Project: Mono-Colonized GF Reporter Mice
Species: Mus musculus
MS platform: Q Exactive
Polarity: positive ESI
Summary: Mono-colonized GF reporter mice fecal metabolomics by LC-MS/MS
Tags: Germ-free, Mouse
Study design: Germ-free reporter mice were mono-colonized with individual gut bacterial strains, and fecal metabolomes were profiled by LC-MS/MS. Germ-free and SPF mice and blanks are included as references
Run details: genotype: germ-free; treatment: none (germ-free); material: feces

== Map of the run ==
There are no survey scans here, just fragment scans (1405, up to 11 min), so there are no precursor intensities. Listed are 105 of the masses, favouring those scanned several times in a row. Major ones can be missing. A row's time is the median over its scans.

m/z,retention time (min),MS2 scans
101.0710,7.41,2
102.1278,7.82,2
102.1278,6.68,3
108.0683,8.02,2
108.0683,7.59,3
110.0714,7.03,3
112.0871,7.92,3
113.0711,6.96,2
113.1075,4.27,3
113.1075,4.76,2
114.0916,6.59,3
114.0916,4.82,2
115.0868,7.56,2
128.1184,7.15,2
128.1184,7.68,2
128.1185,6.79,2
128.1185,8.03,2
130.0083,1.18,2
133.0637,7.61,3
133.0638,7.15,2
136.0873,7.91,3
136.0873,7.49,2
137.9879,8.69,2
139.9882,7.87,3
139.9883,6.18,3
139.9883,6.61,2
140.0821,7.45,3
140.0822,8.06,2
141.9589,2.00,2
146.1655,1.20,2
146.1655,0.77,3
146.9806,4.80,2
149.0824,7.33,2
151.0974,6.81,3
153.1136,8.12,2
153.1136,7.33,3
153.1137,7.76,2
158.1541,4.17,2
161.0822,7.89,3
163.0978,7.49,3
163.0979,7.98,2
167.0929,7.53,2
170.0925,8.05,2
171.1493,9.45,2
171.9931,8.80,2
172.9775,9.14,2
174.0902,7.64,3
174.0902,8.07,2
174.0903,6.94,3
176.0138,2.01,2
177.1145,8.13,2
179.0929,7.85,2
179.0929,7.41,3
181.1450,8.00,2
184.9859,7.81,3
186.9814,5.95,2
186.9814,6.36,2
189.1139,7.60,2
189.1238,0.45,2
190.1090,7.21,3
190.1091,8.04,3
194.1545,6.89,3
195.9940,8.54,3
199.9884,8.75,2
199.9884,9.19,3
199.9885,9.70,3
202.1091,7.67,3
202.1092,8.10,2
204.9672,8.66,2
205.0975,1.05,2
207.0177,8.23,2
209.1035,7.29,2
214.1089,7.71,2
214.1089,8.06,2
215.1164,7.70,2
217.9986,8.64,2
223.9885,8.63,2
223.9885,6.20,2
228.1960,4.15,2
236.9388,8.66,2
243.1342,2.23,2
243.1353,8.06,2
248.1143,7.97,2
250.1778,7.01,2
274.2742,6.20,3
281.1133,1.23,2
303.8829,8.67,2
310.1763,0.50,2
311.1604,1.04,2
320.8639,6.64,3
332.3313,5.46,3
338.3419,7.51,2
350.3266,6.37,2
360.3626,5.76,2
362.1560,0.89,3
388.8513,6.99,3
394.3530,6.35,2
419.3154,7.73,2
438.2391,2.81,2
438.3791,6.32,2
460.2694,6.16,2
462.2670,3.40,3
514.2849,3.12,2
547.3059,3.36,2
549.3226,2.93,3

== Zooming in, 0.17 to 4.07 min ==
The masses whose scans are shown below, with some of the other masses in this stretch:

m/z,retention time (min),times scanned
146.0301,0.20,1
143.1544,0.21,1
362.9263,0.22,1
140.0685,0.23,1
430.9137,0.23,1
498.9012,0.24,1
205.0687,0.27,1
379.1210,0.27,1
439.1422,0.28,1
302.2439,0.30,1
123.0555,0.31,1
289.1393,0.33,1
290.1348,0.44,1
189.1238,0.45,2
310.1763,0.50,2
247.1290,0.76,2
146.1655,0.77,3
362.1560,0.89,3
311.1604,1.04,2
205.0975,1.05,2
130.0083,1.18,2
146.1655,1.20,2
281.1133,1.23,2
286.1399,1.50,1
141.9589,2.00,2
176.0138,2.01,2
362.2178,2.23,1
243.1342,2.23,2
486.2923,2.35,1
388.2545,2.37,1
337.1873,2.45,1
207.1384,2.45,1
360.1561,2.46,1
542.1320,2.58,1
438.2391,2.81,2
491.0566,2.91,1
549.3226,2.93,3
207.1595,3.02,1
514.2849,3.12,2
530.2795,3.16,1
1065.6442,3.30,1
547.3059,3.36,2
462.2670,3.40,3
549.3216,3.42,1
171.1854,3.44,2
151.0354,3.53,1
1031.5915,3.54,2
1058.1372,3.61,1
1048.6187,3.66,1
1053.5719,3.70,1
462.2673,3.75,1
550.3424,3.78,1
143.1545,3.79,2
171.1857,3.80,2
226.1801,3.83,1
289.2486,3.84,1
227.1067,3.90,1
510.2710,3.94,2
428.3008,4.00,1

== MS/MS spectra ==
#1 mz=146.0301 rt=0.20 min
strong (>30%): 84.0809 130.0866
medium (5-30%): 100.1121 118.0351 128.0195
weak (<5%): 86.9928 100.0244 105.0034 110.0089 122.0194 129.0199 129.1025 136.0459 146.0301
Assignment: Reads as magnesium adduct ion (MgC3H8NO4+).

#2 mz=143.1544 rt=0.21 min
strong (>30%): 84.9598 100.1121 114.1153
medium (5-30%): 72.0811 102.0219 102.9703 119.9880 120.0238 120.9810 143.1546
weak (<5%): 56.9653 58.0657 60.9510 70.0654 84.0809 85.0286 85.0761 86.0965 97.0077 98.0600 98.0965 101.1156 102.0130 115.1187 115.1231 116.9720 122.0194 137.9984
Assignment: C8H19N2+; most likely C8H18N2 as [M+H]+. No structure assigned. Much of the strong signal is not assigned to this ion.

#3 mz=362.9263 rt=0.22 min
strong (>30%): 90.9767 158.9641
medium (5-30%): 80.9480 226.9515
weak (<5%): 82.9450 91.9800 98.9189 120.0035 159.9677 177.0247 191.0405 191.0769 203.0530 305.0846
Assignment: Reads as salt cluster ion.

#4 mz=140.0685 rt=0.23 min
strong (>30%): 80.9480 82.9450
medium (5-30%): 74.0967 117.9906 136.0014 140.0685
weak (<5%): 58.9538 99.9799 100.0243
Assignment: The ion is C5H11NNaO2+. This ion alone may not settle the call. Much of the strong signal is not assigned to this ion.

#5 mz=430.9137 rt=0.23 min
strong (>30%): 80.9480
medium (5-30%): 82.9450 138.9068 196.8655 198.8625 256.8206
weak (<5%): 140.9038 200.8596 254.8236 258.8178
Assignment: Reads as salt cluster ion.

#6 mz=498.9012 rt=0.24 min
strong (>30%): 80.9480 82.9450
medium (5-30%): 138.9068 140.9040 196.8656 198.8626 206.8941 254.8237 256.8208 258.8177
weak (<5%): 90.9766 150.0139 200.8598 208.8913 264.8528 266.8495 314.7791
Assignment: Reads as salt cluster ion.

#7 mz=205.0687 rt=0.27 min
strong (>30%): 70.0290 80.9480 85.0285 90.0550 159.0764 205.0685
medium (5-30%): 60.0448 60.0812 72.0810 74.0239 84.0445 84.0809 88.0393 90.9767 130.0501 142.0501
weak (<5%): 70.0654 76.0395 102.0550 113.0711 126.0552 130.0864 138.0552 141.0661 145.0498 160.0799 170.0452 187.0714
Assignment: Ion formula probably C6H14NaO6+. Much of the strong signal is not assigned to this ion.

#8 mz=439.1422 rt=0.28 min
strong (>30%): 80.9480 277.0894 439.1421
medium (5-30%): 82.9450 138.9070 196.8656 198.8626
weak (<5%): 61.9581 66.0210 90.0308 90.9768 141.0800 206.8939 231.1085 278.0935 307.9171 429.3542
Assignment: C15H28NaO13+; most likely C15H28O13 as [M+Na]+. No structure assigned.

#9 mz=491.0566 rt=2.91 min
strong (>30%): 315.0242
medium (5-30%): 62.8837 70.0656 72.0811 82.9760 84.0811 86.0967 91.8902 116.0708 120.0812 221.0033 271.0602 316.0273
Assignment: Neutral losses: C6H8O6 to 315.0242. Fragments with one fitting formula: 120.0812 C8H10N+, 116.0708 C5H10NO2+, 86.0967 C5H12N+, 84.0811 C5H10N+, 72.0811 C4H10N+, 70.0656 C4H8N+. Commonly read as 120.0812 (phenylalanine immonium), though other structures fit. Ranked ion formulas (unconfirmed): C12H21N4O13P2+ 0.21.

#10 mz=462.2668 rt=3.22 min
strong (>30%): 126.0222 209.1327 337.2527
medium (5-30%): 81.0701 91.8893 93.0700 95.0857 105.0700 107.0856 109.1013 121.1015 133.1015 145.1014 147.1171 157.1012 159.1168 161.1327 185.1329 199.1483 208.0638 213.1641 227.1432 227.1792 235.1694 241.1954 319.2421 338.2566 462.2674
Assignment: Ion formula probably C26H40NO4S+.
Assigned peaks: m/z 462.2674 C26H40NO4S+ precursor; m/z 337.2527 C24H33O+; m/z 319.2421 C24H31+; m/z 241.1954 C18H25+; m/z 235.1694 C15H23O2+; m/z 227.1792 C17H23+; m/z 227.1432 C16H19O+; m/z 213.1641 C16H21+; m/z 209.1327 C16H17+; m/z 208.0638 C7H14NO4S+; m/z 199.1483 C15H19+; m/z 185.1329 C14H17+; m/z 161.1327 C12H17+; m/z 159.1168 C12H15+; m/z 157.1012 C12H13+; m/z 147.1171 C11H15+; m/z 145.1014 C11H13+; m/z 133.1015 C10H13+; m/z 126.0222 C2H8NO3S+; m/z 121.1015 C9H13+; m/z 109.1013 C8H13+; m/z 107.0856 C8H11+; m/z 105.0700 C8H9+; m/z 95.0857 C7H11+; m/z 93.0700 C7H9+; m/z 81.0701 C6H9+

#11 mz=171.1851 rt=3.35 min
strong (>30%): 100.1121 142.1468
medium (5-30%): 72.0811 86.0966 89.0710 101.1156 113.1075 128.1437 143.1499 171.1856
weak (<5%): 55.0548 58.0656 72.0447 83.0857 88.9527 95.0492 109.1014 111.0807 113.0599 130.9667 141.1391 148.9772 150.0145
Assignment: C10H23N2+; most likely C10H22N2 as [M+H]+. No structure assigned.
Ranked candidates for C10H22N2 [M+H]+: N,N,N',N'-tetraethylethene-1,2-diamine, CCN(C=CN(CC)CC)CC 17%; other 83%
Assigned peaks: m/z 171.1856 C10H23N2+ precursor; m/z 128.1437 C8H18N+ (C2H5N lost); m/z 113.1075 C6H13N2+ (C4H10 lost); m/z 100.1121 C6H14N+ (C4H9N lost); m/z 86.0966 C5H12N+ (C5H11N lost); m/z 72.0811 C4H10N+ (C6H13N lost)

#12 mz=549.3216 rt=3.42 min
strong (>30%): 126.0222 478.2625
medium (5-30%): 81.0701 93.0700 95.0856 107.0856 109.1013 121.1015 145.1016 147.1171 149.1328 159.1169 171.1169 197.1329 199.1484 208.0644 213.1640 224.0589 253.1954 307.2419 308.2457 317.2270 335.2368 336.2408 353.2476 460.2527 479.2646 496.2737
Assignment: C26H49N2O8S+; most likely C26H45NO8S as [M+NH4]+. No structure assigned. Likely class: Steroids and steroid derivatives.
Ranked candidates for C26H45NO8S [M+NH4]+: CC(CC(O)C(=O)NCCS(=O)(=O)O)C1CCC2C3C(O)CC4CC(O)CCC4(C)C3CC(O)C12C 11%; CC(CC(O)C(=O)NCCS(=O)(=O)O)C1CC(O)C2C3C(O)CC4CC(O)CCC4(C)C3CCC12C 3%; other 86%
Assigned peaks: m/z 496.2737 C26H42NO6S+ (2 H2O + NH3 lost); m/z 478.2625 C26H40NO5S+; m/z 460.2527 C26H38NO4S+; m/z 317.2270 C16H33N2O2S+; m/z 253.1954 C19H25+; m/z 224.0589 C7H14NO5S+; m/z 213.1640 C16H21+; m/z 208.0644 C7H14NO4S+; m/z 199.1484 C15H19+; m/z 197.1329 C15H17+; m/z 171.1169 C13H15+; m/z 159.1169 C12H15+; m/z 149.1328 C11H17+; m/z 147.1171 C11H15+; m/z 145.1016 C11H13+; m/z 126.0222 C2H8NO3S+; m/z 121.1015 C9H13+; m/z 109.1013 C8H13+; m/z 107.0856 C8H11+; m/z 95.0856 C7H11+; m/z 93.0700 C7H9+; m/z 81.0701 C6H9+

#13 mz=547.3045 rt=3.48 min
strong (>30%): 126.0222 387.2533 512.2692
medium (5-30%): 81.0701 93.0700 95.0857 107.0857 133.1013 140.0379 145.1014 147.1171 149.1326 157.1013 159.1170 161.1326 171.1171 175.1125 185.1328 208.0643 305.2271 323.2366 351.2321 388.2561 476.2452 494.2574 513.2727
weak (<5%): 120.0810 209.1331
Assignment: C26H47N2O8S+; most likely C26H43NO8S as [M+NH4]+. No structure assigned. A better scan would help confirm this.
Assigned peaks: m/z 512.2692 C26H42NO7S+ (H2O + NH3 lost); m/z 494.2574 C26H40NO6S+ (2 H2O + NH3 lost); m/z 387.2533 C24H35O4+; m/z 209.1331 C16H17+; m/z 208.0643 C7H14NO4S+; m/z 185.1328 C14H17+; m/z 175.1125 C12H15O+; m/z 171.1171 C13H15+; m/z 161.1326 C12H17+; m/z 159.1170 C12H15+; m/z 157.1013 C12H13+; m/z 149.1326 C11H17+; m/z 147.1171 C11H15+; m/z 145.1014 C11H13+; m/z 140.0379 C3H10NO3S+; m/z 133.1013 C10H13+; m/z 126.0222 C2H8NO3S+; m/z 120.0810 C8H10N+; m/z 107.0857 C8H11+; m/z 95.0857 C7H11+; m/z 93.0700 C7H9+; m/z 81.0701 C6H9+

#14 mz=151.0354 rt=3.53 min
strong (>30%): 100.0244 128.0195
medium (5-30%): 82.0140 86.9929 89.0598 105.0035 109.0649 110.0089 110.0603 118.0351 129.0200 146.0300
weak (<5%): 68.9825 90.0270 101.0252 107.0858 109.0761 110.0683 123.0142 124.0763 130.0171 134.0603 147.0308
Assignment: Reads as magnesium adduct ion (MgC5H7N2O2+).

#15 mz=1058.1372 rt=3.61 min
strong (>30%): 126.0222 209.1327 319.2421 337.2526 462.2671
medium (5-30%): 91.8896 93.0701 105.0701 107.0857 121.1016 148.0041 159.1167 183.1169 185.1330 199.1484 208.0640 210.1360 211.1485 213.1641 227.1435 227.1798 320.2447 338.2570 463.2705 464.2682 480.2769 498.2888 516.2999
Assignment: Fragments with one fitting formula: 159.1167 C12H15+, 121.1016 C9H13+, 107.0857 C8H11+, 105.0701 C8H9+, 93.0701 C7H9+.

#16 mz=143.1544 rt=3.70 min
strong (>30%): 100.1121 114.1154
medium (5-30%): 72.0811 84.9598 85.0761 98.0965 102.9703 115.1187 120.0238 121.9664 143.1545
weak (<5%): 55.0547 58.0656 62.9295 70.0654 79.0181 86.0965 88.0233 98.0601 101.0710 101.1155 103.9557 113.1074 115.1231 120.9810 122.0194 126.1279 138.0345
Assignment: C8H19N2+; most likely C8H18N2 as [M+H]+. No structure assigned.
Assigned peaks: m/z 143.1545 C8H19N2+ precursor; m/z 100.1121 C6H14N+ (C2H5N lost); m/z 98.0965 C6H12N+ (C2H7N lost); m/z 85.0761 C4H9N2+ (C4H10 lost); m/z 72.0811 C4H10N+ (C4H9N lost)

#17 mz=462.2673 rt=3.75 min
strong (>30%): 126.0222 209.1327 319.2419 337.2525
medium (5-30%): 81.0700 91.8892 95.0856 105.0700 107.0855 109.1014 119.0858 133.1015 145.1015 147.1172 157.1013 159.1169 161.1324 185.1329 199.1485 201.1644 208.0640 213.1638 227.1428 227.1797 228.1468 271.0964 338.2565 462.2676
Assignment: Ion formula probably C26H40NO4S+.
Assigned peaks: m/z 462.2676 C26H40NO4S+ precursor; m/z 337.2525 C24H33O+; m/z 319.2419 C24H31+; m/z 271.0964 C16H15O4+; m/z 227.1797 C17H23+; m/z 227.1428 C16H19O+; m/z 213.1638 C16H21+; m/z 209.1327 C16H17+; m/z 208.0640 C7H14NO4S+; m/z 201.1644 C15H21+; m/z 199.1485 C15H19+; m/z 185.1329 C14H17+; m/z 161.1324 C12H17+; m/z 159.1169 C12H15+; m/z 157.1013 C12H13+; m/z 147.1172 C11H15+; m/z 145.1015 C11H13+; m/z 133.1015 C10H13+; m/z 126.0222 C2H8NO3S+; m/z 119.0858 C9H11+; m/z 109.1014 C8H13+; m/z 107.0855 C8H11+; m/z 105.0700 C8H9+; m/z 95.0856 C7H11+; m/z 81.0700 C6H9+

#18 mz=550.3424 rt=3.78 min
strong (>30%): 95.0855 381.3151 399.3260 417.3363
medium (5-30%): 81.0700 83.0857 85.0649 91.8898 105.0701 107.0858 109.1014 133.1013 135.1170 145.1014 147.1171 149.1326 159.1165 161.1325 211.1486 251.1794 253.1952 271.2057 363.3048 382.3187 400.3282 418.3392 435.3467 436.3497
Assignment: The ion is C27H52NO8S+.

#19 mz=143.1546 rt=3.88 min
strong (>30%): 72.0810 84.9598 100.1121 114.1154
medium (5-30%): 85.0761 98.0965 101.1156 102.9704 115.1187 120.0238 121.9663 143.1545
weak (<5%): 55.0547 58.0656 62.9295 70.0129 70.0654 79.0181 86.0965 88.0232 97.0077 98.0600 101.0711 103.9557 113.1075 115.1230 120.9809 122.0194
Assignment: C8H19N2+; most likely C8H18N2 as [M+H]+. No structure assigned.
Assigned peaks: m/z 143.1545 C8H19N2+ precursor; m/z 113.1075 C6H13N2+ (C2H6 lost); m/z 100.1121 C6H14N+ (C2H5N lost); m/z 98.0965 C6H12N+ (C2H7N lost); m/z 86.0965 C5H12N+ (C3H7N lost); m/z 85.0761 C4H9N2+ (C4H10 lost); m/z 72.0810 C4H10N+ (C4H9N lost)

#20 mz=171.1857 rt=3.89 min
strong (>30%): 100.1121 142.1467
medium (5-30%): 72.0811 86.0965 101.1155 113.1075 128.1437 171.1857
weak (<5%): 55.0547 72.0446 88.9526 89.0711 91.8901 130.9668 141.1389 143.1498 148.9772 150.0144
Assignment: C10H23N2+; most likely C10H22N2 as [M+H]+. No structure assigned.
Ranked candidates for C10H22N2 [M+H]+: N,N,N',N'-tetraethylethene-1,2-diamine, CCN(C=CN(CC)CC)CC 17%; other 83%
Assigned peaks: m/z 171.1857 C10H23N2+ precursor; m/z 128.1437 C8H18N+ (C2H5N lost); m/z 113.1075 C6H13N2+ (C4H10 lost); m/z 100.1121 C6H14N+ (C4H9N lost); m/z 86.0965 C5H12N+ (C5H11N lost); m/z 72.0811 C4H10N+ (C6H13N lost)

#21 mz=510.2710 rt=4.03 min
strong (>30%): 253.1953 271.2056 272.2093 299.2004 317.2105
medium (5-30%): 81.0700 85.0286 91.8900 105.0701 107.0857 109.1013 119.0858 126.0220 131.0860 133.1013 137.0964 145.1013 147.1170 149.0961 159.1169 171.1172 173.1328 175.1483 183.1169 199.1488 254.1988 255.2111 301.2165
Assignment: Ion formula probably C26H40NO9+. A better scan would help confirm this.
Assigned peaks: m/z 317.2105 C20H29O3+; m/z 301.2165 C20H29O2+; m/z 299.2004 C20H27O2+; m/z 271.2056 C19H27O+; m/z 255.2111 C19H27+; m/z 253.1953 C19H25+; m/z 199.1488 C15H19+; m/z 183.1169 C14H15+; m/z 175.1483 C13H19+; m/z 173.1328 C13H17+; m/z 171.1172 C13H15+; m/z 159.1169 C12H15+; m/z 149.0961 C10H13O+; m/z 147.1170 C11H15+; m/z 145.1013 C11H13+; m/z 137.0964 C9H13O+; m/z 133.1013 C10H13+; m/z 131.0860 C10H11+; m/z 119.0858 C9H11+; m/z 109.1013 C8H13+; m/z 107.0857 C8H11+; m/z 105.0701 C8H9+; m/z 85.0286 C4H5O2+; m/z 81.0700 C6H9+

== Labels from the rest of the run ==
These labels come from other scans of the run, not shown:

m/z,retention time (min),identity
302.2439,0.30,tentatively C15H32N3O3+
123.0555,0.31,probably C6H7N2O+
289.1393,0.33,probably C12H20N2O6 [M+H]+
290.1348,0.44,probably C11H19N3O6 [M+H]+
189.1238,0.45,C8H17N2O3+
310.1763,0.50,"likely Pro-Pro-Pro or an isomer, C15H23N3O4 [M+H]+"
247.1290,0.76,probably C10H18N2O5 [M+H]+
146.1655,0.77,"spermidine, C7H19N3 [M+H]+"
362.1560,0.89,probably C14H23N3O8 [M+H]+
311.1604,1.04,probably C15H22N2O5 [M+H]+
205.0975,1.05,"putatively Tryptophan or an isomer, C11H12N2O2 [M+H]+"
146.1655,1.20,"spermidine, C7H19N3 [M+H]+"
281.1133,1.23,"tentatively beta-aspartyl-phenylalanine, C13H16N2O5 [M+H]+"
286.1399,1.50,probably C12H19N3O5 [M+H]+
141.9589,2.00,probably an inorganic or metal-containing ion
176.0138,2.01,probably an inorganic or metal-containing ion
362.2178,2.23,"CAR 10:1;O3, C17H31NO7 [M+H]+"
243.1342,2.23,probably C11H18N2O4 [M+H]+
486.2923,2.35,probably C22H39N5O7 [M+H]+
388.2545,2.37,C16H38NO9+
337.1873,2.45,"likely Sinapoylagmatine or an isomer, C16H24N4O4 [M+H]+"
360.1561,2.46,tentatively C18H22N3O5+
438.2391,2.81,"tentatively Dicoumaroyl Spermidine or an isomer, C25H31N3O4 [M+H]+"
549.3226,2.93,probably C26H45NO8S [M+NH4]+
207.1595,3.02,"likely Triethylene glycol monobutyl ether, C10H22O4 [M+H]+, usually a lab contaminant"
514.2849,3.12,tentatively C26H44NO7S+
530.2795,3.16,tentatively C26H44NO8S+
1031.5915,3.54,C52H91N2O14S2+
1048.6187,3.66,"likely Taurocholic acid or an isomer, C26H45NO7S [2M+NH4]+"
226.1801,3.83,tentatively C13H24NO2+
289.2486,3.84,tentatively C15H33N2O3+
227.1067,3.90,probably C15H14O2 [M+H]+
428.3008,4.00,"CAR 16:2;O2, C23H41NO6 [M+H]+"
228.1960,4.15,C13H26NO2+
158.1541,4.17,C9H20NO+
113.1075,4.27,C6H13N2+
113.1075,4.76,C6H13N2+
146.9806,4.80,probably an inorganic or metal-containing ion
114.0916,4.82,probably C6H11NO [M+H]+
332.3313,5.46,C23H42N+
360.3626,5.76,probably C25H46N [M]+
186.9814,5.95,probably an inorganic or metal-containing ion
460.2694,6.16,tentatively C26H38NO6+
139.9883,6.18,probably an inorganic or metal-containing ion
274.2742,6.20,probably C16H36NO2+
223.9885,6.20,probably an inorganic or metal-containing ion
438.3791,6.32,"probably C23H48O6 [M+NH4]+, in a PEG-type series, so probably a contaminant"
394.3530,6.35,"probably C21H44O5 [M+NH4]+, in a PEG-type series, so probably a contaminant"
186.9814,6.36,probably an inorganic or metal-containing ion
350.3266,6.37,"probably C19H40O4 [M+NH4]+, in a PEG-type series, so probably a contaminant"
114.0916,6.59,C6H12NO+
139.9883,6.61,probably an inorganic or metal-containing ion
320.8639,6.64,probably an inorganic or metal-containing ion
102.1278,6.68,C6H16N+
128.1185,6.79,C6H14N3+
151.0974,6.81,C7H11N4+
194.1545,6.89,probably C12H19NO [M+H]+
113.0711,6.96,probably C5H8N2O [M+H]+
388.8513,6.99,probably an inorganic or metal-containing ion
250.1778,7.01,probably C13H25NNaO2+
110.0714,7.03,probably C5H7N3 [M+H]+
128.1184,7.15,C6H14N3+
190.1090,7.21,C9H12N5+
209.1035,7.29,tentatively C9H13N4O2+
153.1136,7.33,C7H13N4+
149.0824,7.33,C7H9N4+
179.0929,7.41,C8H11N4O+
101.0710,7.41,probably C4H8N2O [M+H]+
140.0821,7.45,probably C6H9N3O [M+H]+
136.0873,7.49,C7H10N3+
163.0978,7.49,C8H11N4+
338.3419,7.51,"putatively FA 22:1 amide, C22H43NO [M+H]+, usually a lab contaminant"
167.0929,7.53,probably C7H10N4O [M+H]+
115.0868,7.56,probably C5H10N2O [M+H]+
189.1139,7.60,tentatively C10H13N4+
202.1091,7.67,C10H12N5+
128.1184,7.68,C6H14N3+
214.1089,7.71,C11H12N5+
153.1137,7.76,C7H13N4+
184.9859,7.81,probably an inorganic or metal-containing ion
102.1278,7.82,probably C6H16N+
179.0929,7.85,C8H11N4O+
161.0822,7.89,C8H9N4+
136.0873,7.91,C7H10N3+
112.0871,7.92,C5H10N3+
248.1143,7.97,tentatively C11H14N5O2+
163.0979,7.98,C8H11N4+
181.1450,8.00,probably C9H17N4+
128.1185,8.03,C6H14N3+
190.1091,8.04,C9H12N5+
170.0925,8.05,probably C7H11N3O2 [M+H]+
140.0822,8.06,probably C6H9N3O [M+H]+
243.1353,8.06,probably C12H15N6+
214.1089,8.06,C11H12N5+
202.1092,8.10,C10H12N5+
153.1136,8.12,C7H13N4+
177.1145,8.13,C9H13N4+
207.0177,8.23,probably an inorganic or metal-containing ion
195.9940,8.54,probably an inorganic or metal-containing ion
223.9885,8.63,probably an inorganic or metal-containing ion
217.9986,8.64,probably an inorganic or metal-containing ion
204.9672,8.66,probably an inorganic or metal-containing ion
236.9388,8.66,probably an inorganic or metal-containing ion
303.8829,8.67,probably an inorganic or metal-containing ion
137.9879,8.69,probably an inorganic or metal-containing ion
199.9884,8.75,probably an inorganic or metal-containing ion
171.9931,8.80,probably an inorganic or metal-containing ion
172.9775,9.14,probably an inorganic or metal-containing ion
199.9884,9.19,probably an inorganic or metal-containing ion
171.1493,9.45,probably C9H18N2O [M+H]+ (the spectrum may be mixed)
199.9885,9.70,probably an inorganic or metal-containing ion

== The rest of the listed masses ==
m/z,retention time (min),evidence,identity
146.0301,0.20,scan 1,probably a magnesium adduct ion
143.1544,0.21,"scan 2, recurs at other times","probably C8H18N2 [M+H]+ (the spectrum may be mixed) (perhaps background, or a peak's tail)"
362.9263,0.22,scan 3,probably a salt cluster ion
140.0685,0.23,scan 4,probably C5H11NNaO2+ (the spectrum may be mixed)
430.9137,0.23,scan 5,probably a salt cluster ion
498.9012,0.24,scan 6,probably a salt cluster ion
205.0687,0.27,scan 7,tentatively C6H14NaO6+ (the spectrum may be mixed)
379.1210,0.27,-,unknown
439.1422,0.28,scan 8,probably C15H28O13 [M+Na]+
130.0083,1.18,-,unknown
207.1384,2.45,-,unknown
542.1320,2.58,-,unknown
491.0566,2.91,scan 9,unknown
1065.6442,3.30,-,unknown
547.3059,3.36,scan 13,probably C26H43NO8S [M+NH4]+
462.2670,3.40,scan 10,tentatively C26H40NO4S+
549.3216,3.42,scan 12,probably C26H45NO8S [M+NH4]+
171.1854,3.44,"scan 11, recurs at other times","probably C10H22N2 [M+H]+ (perhaps background, or a peak's tail)"
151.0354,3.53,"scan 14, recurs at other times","probably a magnesium adduct ion (perhaps background, or a peak's tail)"
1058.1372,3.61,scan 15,unknown
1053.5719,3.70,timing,probably [2M+Na]+ of the molecule that gives 1048.6187 (likely Taurocholic acid or an isomer)
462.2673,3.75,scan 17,tentatively C26H40NO4S+
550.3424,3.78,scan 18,probably C27H52NO8S+
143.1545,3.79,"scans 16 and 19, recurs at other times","probably C8H18N2 [M+H]+ (perhaps background, or a peak's tail)"
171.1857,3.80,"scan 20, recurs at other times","probably C10H22N2 [M+H]+ (perhaps background, or a peak's tail)"
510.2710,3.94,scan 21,tentatively C26H40NO9+
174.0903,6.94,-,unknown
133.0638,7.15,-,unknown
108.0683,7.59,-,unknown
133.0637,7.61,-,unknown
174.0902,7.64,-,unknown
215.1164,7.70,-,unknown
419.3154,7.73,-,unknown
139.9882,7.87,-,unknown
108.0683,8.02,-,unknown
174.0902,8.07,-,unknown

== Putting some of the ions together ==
- At 3.66 min, 2 masses probably come from one molecule, likely Taurocholic acid or an isomer (C26H45NO7S): 1048.6187 [2M+NH4]+ and 1053.5719 [2M+Na]+.